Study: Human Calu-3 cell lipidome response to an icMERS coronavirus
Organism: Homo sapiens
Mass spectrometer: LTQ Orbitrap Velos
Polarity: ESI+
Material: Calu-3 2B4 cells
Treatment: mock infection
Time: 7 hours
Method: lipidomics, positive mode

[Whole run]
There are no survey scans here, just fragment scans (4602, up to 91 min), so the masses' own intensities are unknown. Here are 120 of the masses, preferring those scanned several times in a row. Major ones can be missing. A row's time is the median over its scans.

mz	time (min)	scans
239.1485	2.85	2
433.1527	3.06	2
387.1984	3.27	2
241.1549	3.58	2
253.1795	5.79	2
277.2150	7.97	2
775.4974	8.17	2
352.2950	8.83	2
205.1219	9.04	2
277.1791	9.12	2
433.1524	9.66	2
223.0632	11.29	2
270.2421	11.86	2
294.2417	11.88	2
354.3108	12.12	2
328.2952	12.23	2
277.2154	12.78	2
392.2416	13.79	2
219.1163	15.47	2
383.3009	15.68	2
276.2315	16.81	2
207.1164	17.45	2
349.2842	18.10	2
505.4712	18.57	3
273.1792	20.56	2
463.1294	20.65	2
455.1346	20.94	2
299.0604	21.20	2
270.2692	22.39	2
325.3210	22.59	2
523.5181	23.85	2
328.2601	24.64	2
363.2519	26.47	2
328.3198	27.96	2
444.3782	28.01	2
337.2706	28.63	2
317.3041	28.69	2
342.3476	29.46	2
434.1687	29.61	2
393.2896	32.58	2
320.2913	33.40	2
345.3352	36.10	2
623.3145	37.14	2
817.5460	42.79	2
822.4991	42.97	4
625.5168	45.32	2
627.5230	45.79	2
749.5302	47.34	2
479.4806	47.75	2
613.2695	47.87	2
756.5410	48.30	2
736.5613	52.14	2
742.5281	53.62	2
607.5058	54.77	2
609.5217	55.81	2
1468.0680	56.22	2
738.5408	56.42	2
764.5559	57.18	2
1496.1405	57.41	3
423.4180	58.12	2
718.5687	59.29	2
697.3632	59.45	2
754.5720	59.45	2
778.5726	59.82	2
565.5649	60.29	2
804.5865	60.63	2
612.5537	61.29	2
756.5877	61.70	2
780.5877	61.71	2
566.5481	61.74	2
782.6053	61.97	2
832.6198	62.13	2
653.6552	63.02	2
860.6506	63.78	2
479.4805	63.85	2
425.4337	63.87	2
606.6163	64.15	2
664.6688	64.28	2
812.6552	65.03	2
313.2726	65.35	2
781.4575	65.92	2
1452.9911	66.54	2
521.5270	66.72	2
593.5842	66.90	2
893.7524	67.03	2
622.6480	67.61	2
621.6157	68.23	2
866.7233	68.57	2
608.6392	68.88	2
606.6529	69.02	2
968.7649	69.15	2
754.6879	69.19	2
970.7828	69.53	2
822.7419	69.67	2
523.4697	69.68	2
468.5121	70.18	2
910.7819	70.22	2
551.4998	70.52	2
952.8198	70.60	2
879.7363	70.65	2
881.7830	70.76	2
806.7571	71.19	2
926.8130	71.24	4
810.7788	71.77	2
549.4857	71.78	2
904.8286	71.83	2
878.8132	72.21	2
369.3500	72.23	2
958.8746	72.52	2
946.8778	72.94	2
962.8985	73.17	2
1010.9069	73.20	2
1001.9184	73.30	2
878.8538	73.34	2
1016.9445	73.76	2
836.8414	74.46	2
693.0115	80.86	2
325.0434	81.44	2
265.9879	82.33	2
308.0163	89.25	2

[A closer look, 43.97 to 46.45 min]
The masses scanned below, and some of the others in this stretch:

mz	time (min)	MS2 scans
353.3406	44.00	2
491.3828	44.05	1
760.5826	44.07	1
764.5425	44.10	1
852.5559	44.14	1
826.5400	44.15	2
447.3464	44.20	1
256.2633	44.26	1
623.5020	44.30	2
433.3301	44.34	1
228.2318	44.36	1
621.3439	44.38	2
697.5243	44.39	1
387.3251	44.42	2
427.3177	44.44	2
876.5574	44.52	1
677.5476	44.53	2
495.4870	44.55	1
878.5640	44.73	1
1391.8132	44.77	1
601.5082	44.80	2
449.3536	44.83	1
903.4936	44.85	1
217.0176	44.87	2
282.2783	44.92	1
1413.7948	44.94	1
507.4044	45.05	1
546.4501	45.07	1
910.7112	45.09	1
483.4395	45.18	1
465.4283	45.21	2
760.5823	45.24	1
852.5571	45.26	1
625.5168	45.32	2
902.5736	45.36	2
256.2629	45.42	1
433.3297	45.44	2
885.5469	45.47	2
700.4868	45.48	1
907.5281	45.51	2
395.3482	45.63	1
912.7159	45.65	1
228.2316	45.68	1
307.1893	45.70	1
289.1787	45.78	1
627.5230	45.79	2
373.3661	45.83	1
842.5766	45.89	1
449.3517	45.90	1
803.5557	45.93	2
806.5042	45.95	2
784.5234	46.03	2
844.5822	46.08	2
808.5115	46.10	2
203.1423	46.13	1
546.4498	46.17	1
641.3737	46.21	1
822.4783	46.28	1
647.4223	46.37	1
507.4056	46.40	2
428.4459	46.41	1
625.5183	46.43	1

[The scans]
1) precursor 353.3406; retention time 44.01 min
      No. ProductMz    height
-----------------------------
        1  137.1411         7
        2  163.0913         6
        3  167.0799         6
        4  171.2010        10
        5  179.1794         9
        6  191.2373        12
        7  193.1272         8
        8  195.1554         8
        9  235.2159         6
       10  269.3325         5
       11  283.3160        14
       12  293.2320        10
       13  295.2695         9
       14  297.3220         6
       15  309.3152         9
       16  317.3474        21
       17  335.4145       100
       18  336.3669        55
Ion formula C23H45O2+; adduct and structure open. This scan alone may not settle the call. Much of the strong signal is not assigned to this ion.

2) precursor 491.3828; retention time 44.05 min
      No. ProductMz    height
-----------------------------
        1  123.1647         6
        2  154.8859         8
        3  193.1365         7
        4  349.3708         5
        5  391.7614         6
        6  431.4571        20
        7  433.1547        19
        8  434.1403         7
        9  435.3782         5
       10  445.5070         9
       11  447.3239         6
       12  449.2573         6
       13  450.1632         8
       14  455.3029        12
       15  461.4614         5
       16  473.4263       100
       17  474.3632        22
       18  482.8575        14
Tentative composition C29H51N2O4+. This scan alone may not settle the call.

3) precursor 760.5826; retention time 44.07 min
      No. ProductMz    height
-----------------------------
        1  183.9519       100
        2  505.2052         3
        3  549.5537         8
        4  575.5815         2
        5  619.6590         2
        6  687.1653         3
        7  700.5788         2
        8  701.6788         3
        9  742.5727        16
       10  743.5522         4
Tentative composition C42H83NO8P+. Much of the strong signal is not assigned to this ion.

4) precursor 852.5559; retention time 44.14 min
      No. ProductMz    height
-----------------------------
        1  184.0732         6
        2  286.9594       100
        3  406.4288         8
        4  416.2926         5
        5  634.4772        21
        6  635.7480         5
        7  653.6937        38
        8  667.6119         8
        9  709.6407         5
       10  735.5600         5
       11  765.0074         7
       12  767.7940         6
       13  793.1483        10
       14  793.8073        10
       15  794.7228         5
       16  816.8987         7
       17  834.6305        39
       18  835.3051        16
Tentative composition C43H83NO13P+. This ion alone may not settle the call.

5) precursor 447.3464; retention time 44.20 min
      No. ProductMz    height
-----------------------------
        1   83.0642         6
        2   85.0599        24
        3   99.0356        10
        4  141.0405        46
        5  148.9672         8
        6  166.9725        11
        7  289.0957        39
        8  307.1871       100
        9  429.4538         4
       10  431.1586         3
Tentative composition C28H47O4+. This scan alone may not settle the call. Much of the strong signal is not assigned to this ion.

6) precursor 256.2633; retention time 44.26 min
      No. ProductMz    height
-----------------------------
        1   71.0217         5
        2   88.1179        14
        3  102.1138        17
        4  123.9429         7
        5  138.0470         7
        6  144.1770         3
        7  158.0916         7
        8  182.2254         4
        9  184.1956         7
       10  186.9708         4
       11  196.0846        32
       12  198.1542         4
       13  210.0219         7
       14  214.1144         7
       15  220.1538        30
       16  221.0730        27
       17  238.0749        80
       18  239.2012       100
Tentative composition C16H34NO+. This scan alone may not settle the call. Much of the strong signal is not assigned to this ion.

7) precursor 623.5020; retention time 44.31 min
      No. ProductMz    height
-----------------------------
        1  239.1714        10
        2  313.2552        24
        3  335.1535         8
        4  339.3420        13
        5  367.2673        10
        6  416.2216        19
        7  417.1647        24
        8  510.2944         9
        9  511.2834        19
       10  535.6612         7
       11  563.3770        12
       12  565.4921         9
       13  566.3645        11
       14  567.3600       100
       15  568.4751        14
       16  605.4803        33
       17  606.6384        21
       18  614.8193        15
Ion formula C41H67O4+; adduct and structure open. This scan alone may not settle the call.

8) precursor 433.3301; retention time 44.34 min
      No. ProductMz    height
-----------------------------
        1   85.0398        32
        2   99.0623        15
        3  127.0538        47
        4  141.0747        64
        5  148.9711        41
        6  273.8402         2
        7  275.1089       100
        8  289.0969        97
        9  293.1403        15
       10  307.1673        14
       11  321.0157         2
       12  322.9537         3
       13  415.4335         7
Tentative composition C27H45O4+. This scan alone may not settle the call. Much of the strong signal is not assigned to this ion.

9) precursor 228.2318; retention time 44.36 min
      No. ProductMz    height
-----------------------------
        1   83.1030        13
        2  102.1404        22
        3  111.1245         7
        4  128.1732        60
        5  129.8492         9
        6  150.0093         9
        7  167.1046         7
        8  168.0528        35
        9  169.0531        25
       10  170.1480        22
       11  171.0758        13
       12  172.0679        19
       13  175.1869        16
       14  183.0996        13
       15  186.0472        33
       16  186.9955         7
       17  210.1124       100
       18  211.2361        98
Tentative composition C14H30NO+. This scan alone may not settle the call. Much of the strong signal is not assigned to this ion.

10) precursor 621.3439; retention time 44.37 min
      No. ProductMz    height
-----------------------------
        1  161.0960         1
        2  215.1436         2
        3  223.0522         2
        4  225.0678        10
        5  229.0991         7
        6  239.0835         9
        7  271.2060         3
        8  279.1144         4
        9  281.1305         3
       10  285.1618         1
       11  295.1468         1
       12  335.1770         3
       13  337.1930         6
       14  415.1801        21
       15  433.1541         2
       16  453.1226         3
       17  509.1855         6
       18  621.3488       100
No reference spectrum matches. Tentative formulas, best first: C34H55O6P2+ 0.41.

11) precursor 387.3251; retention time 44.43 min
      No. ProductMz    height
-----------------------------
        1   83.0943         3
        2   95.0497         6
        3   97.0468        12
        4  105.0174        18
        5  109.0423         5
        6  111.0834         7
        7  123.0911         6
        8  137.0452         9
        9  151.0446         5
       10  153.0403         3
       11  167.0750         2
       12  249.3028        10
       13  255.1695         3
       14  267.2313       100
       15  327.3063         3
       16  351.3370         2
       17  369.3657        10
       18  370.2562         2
Ion formula C26H43O2+; adduct and structure open. This scan alone may not settle the call. Confidence 0.91.
Chance of each structure for C26H42O2 [M+H]+: 15% 2-phenylethenyl octadecanoate, CCCCCCCCCCCCCCCCCC(=O)OC=Cc1ccccc1; 85% not listed
Assigned peaks: 95.0497 C6H7O+; 267.2313 C17H31O2+

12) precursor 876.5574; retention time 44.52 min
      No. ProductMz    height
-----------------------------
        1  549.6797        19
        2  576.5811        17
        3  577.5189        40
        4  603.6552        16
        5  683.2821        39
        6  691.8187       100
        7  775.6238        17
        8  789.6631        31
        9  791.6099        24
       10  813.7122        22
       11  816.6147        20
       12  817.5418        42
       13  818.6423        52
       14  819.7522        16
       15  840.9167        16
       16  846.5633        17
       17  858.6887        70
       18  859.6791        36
Tentative composition C45H83NO13P+. Much of the strong signal is not assigned to this ion.

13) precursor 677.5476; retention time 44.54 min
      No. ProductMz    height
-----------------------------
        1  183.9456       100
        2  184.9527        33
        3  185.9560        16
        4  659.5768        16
Likely inorganic or metal-containing ion. Confidence 0.80.

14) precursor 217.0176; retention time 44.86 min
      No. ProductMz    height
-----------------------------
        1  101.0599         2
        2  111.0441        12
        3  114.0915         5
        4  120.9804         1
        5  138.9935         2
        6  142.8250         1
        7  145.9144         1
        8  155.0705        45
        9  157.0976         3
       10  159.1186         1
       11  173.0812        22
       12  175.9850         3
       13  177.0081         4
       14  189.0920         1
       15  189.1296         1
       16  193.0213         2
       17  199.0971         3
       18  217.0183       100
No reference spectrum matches. No confident formula. Low-mass fragments fit 111.0441 C6H7O2+.

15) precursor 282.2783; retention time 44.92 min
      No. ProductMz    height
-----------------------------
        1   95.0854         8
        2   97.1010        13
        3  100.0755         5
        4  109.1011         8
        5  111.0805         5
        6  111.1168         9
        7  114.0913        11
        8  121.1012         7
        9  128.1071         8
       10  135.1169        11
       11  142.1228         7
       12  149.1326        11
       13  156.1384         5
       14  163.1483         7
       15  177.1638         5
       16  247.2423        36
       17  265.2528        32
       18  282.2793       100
A weak lead: FA 18:1 amide, C18H35NO, [M+H]+. Confidence 0.61.
Assigned peaks: 95.0854 C7H11+; 97.1010 C7H13+; 100.0755 C5H10NO+; 109.1011 C8H13+; 111.0805 C7H11O+; 111.1168 C8H15+; 114.0913 C6H12NO+; 121.1012 C9H13+; 128.1071 C7H14NO+; 135.1169 C10H15+; 142.1228 C8H16NO+; 149.1326 C11H17+; 156.1384 C9H18NO+; 247.2423 C18H31+ loss of H2O + NH3; 265.2528 C18H33O+ loss of NH3; 282.2793 precursor

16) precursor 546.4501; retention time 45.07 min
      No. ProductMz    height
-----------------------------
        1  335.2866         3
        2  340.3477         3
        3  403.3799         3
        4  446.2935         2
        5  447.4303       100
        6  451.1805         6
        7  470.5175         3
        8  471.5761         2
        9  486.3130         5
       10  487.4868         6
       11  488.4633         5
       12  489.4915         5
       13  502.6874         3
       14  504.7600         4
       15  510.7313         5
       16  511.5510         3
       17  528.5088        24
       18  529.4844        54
Ion formula C34H60NO4+; adduct and structure open. This scan alone may not settle the call.

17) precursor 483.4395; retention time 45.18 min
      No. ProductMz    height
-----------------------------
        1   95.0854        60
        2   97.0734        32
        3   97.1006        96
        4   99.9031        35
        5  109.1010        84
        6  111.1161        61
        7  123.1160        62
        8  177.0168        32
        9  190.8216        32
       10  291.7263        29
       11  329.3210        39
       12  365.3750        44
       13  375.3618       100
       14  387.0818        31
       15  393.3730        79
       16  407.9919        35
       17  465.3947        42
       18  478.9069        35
Tentative composition C30H59O4+.

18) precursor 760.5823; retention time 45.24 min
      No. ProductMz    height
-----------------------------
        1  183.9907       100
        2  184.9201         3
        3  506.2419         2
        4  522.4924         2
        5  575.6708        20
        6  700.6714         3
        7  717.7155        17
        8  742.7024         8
Ion formula C42H83NO8P+; adduct and structure open. This scan alone may not settle the call.

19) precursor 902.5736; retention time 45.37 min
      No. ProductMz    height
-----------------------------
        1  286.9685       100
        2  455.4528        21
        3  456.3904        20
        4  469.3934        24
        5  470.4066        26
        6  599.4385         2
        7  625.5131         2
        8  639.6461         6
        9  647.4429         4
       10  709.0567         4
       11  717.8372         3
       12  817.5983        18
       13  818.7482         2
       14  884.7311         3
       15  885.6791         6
Tentative composition C47H85NO13P+. This ion alone may not settle the call. Confidence 0.64.
Assigned peaks: 286.9685 C5H6NO11P+•; 469.3934 C31H51NO2+•; 639.6461 C45H83O+; 647.4429 C38H64O6P+

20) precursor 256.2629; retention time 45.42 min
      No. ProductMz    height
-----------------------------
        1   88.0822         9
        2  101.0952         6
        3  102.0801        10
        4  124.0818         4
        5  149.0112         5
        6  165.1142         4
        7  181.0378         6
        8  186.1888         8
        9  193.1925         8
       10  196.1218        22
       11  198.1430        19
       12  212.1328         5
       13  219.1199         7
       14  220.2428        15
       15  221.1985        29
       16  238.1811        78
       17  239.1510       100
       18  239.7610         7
Tentative composition C16H34NO+. This scan alone may not settle the call. Much of the strong signal is not assigned to this ion.

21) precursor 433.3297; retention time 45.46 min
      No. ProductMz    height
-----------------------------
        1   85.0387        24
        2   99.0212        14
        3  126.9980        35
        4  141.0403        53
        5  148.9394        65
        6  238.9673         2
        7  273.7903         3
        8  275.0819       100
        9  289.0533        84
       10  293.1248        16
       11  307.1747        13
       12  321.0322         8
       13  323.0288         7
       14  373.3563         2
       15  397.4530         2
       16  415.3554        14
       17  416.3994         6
Tentative composition C27H45O4+. This scan alone may not settle the call. Much of the strong signal is not assigned to this ion.

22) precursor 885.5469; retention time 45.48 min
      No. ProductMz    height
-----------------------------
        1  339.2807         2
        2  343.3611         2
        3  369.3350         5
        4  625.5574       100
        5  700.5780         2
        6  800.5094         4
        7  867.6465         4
Likely formula C47H81O13P ([M+H]+, ion C47H82O13P+). Confidence 0.92. Likely class: Glycerophospholipids. This scan alone may not settle the call.
Assigned peaks: 369.3350 C23H45O3+; 625.5574 C42H73O3+

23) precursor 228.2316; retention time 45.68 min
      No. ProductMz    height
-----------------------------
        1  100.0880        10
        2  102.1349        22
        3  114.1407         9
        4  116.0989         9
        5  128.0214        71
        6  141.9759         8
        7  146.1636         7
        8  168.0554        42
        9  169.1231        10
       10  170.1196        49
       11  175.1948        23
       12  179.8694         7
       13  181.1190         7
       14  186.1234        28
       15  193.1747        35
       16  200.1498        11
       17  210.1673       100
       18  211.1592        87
Tentative composition C14H30NO+. Much of the strong signal is not assigned to this ion.

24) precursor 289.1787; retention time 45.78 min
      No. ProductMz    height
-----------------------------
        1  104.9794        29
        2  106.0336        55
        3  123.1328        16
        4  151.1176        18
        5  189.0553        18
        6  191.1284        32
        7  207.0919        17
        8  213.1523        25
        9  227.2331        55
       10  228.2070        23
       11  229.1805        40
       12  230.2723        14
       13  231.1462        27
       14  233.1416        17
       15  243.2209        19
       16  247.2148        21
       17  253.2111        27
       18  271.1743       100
Tentative composition C18H25O3+. Much of the strong signal is not assigned to this ion.

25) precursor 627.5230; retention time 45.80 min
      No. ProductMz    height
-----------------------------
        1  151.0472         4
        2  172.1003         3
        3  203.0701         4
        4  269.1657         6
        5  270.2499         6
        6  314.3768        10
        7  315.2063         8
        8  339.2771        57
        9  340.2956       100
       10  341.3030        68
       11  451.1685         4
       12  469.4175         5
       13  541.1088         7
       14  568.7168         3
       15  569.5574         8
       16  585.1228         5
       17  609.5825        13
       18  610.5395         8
Tentative composition C41H69O4+. What was isolated is the M+2 isotope of that ion.

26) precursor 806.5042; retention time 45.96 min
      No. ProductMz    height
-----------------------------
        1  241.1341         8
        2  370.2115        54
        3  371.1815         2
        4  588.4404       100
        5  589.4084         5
Likely formula C48H69N3O6 ([M+Na]+, ion C48H69N3NaO6+). This scan alone may not settle the call. Confidence 0.75.
Assigned peaks: 241.1341 C15H17N2O+

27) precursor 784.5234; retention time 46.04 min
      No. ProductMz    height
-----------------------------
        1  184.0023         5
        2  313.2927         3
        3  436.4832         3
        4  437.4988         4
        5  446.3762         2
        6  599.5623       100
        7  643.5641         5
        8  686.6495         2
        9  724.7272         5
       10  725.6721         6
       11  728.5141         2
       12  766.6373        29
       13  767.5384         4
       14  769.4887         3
Appears at about the same time as scan 26, and together they fit one molecule, C48H69N3O6, as [M+Na]+ there and [M+H]+ here. That would make the ion C48H70N3O6+.

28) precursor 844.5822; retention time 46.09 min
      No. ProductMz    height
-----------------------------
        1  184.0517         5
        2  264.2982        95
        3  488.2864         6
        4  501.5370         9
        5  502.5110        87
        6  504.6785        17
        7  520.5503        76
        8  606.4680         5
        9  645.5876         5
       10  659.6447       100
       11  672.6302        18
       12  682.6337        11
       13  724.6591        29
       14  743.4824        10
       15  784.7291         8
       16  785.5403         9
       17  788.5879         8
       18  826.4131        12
Tentative composition C49H83NO8P+.

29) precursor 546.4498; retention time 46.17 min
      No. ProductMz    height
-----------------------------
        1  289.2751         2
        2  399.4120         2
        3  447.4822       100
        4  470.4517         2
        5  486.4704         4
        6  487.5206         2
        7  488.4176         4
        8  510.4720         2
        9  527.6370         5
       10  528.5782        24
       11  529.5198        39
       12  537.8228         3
Tentative composition C34H60NO4+. This scan alone may not settle the call. Much of the strong signal is not assigned to this ion.

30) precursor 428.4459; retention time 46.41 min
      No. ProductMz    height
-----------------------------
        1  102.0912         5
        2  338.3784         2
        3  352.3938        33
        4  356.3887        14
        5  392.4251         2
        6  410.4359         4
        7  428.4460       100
Ion formula C27H58NO2+; adduct and structure open. Confidence 0.97.
Assigned peaks: 102.0912 C5H12NO+; 338.3784 C23H48N+ loss of C4H10O2; 352.3938 C24H50N+ loss of C3H8O2; 356.3887 C23H50NO+ loss of C4H8O; 392.4251 C27H54N+ loss of 2 H2O; 410.4359 C27H56NO+ loss of H2O; 428.4460 precursor

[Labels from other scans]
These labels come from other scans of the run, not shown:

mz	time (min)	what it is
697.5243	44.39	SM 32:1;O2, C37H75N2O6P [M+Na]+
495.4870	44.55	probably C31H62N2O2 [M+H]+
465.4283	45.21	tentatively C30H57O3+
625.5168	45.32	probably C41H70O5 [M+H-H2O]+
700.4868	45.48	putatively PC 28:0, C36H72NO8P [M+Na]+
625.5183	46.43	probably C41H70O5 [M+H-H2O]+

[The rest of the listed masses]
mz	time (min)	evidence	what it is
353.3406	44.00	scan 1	probably C23H45O2+ (the spectrum may be mixed)
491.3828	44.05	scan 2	tentatively C29H51N2O4+
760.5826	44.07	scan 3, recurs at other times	tentatively C42H83NO8P+ (the spectrum may be mixed) (perhaps background, or a peak's tail)
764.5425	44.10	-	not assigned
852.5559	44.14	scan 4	tentatively C43H83NO13P+
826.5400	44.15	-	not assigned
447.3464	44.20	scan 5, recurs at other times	tentatively C28H47O4+ (the spectrum may be mixed) (perhaps background, or a peak's tail)
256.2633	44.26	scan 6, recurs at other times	tentatively C16H34NO+ (the spectrum may be mixed) (perhaps background, or a peak's tail)
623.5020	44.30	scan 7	probably C41H67O4+
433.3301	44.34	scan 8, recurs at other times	tentatively C27H45O4+ (the spectrum may be mixed) (perhaps background, or a peak's tail)
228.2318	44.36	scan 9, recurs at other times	tentatively C14H30NO+ (the spectrum may be mixed) (perhaps background, or a peak's tail)
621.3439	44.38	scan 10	not assigned
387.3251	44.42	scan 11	probably C26H43O2+
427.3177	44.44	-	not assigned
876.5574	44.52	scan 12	tentatively C45H83NO13P+ (the spectrum may be mixed)
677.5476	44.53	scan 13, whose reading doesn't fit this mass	not assigned
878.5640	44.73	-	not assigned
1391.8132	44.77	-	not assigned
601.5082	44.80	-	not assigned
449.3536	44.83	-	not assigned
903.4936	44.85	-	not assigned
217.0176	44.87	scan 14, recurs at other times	not assigned (perhaps background, or a peak's tail)
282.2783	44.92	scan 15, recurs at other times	tentatively FA 18:1 amide, C18H35NO [M+H]+, usually a lab contaminant (perhaps background, or a peak's tail)
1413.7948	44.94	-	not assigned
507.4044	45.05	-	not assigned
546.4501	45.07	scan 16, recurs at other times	probably C34H60NO4+ (perhaps background, or a peak's tail)
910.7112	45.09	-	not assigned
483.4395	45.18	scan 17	tentatively C30H59O4+
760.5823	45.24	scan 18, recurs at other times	probably C42H83NO8P+ (perhaps background, or a peak's tail)
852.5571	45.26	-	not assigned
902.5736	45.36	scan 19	tentatively C47H85NO13P+
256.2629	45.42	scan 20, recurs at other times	tentatively C16H34NO+ (the spectrum may be mixed) (perhaps background, or a peak's tail)
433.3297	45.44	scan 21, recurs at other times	tentatively C27H45O4+ (the spectrum may be mixed) (perhaps background, or a peak's tail)
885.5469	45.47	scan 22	probably C47H81O13P [M+H]+
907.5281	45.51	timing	probably [M+Na]+ of the molecule that gives 885.5469 (C47H81O13P)
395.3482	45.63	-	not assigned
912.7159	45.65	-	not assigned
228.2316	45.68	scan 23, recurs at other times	tentatively C14H30NO+ (the spectrum may be mixed) (perhaps background, or a peak's tail)
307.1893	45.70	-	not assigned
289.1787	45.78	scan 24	tentatively C18H25O3+ (the spectrum may be mixed)
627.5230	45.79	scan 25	perhaps an isotope peak of C41H69O4+
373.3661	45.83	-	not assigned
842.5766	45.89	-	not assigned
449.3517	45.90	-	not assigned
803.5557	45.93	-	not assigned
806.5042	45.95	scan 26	probably C48H69N3O6 [M+Na]+
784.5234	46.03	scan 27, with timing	probably [M+H]+ of the molecule that gives 806.5042 (C48H69N3O6)
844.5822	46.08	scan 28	tentatively C49H83NO8P+
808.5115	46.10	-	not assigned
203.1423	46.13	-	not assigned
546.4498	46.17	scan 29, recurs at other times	tentatively C34H60NO4+ (the spectrum may be mixed) (perhaps background, or a peak's tail)
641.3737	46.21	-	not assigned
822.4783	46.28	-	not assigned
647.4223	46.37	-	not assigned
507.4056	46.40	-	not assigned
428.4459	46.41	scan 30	C27H58NO2+

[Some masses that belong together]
- At 45.47 min, 2 masses probably come from one molecule, C47H81O13P: 885.5469 [M+H]+ and 907.5281 [M+Na]+.
- At 45.95 min, 2 masses probably come from one molecule, C48H69N3O6: 806.5042 [M+Na]+ and 784.5234 [M+H]+.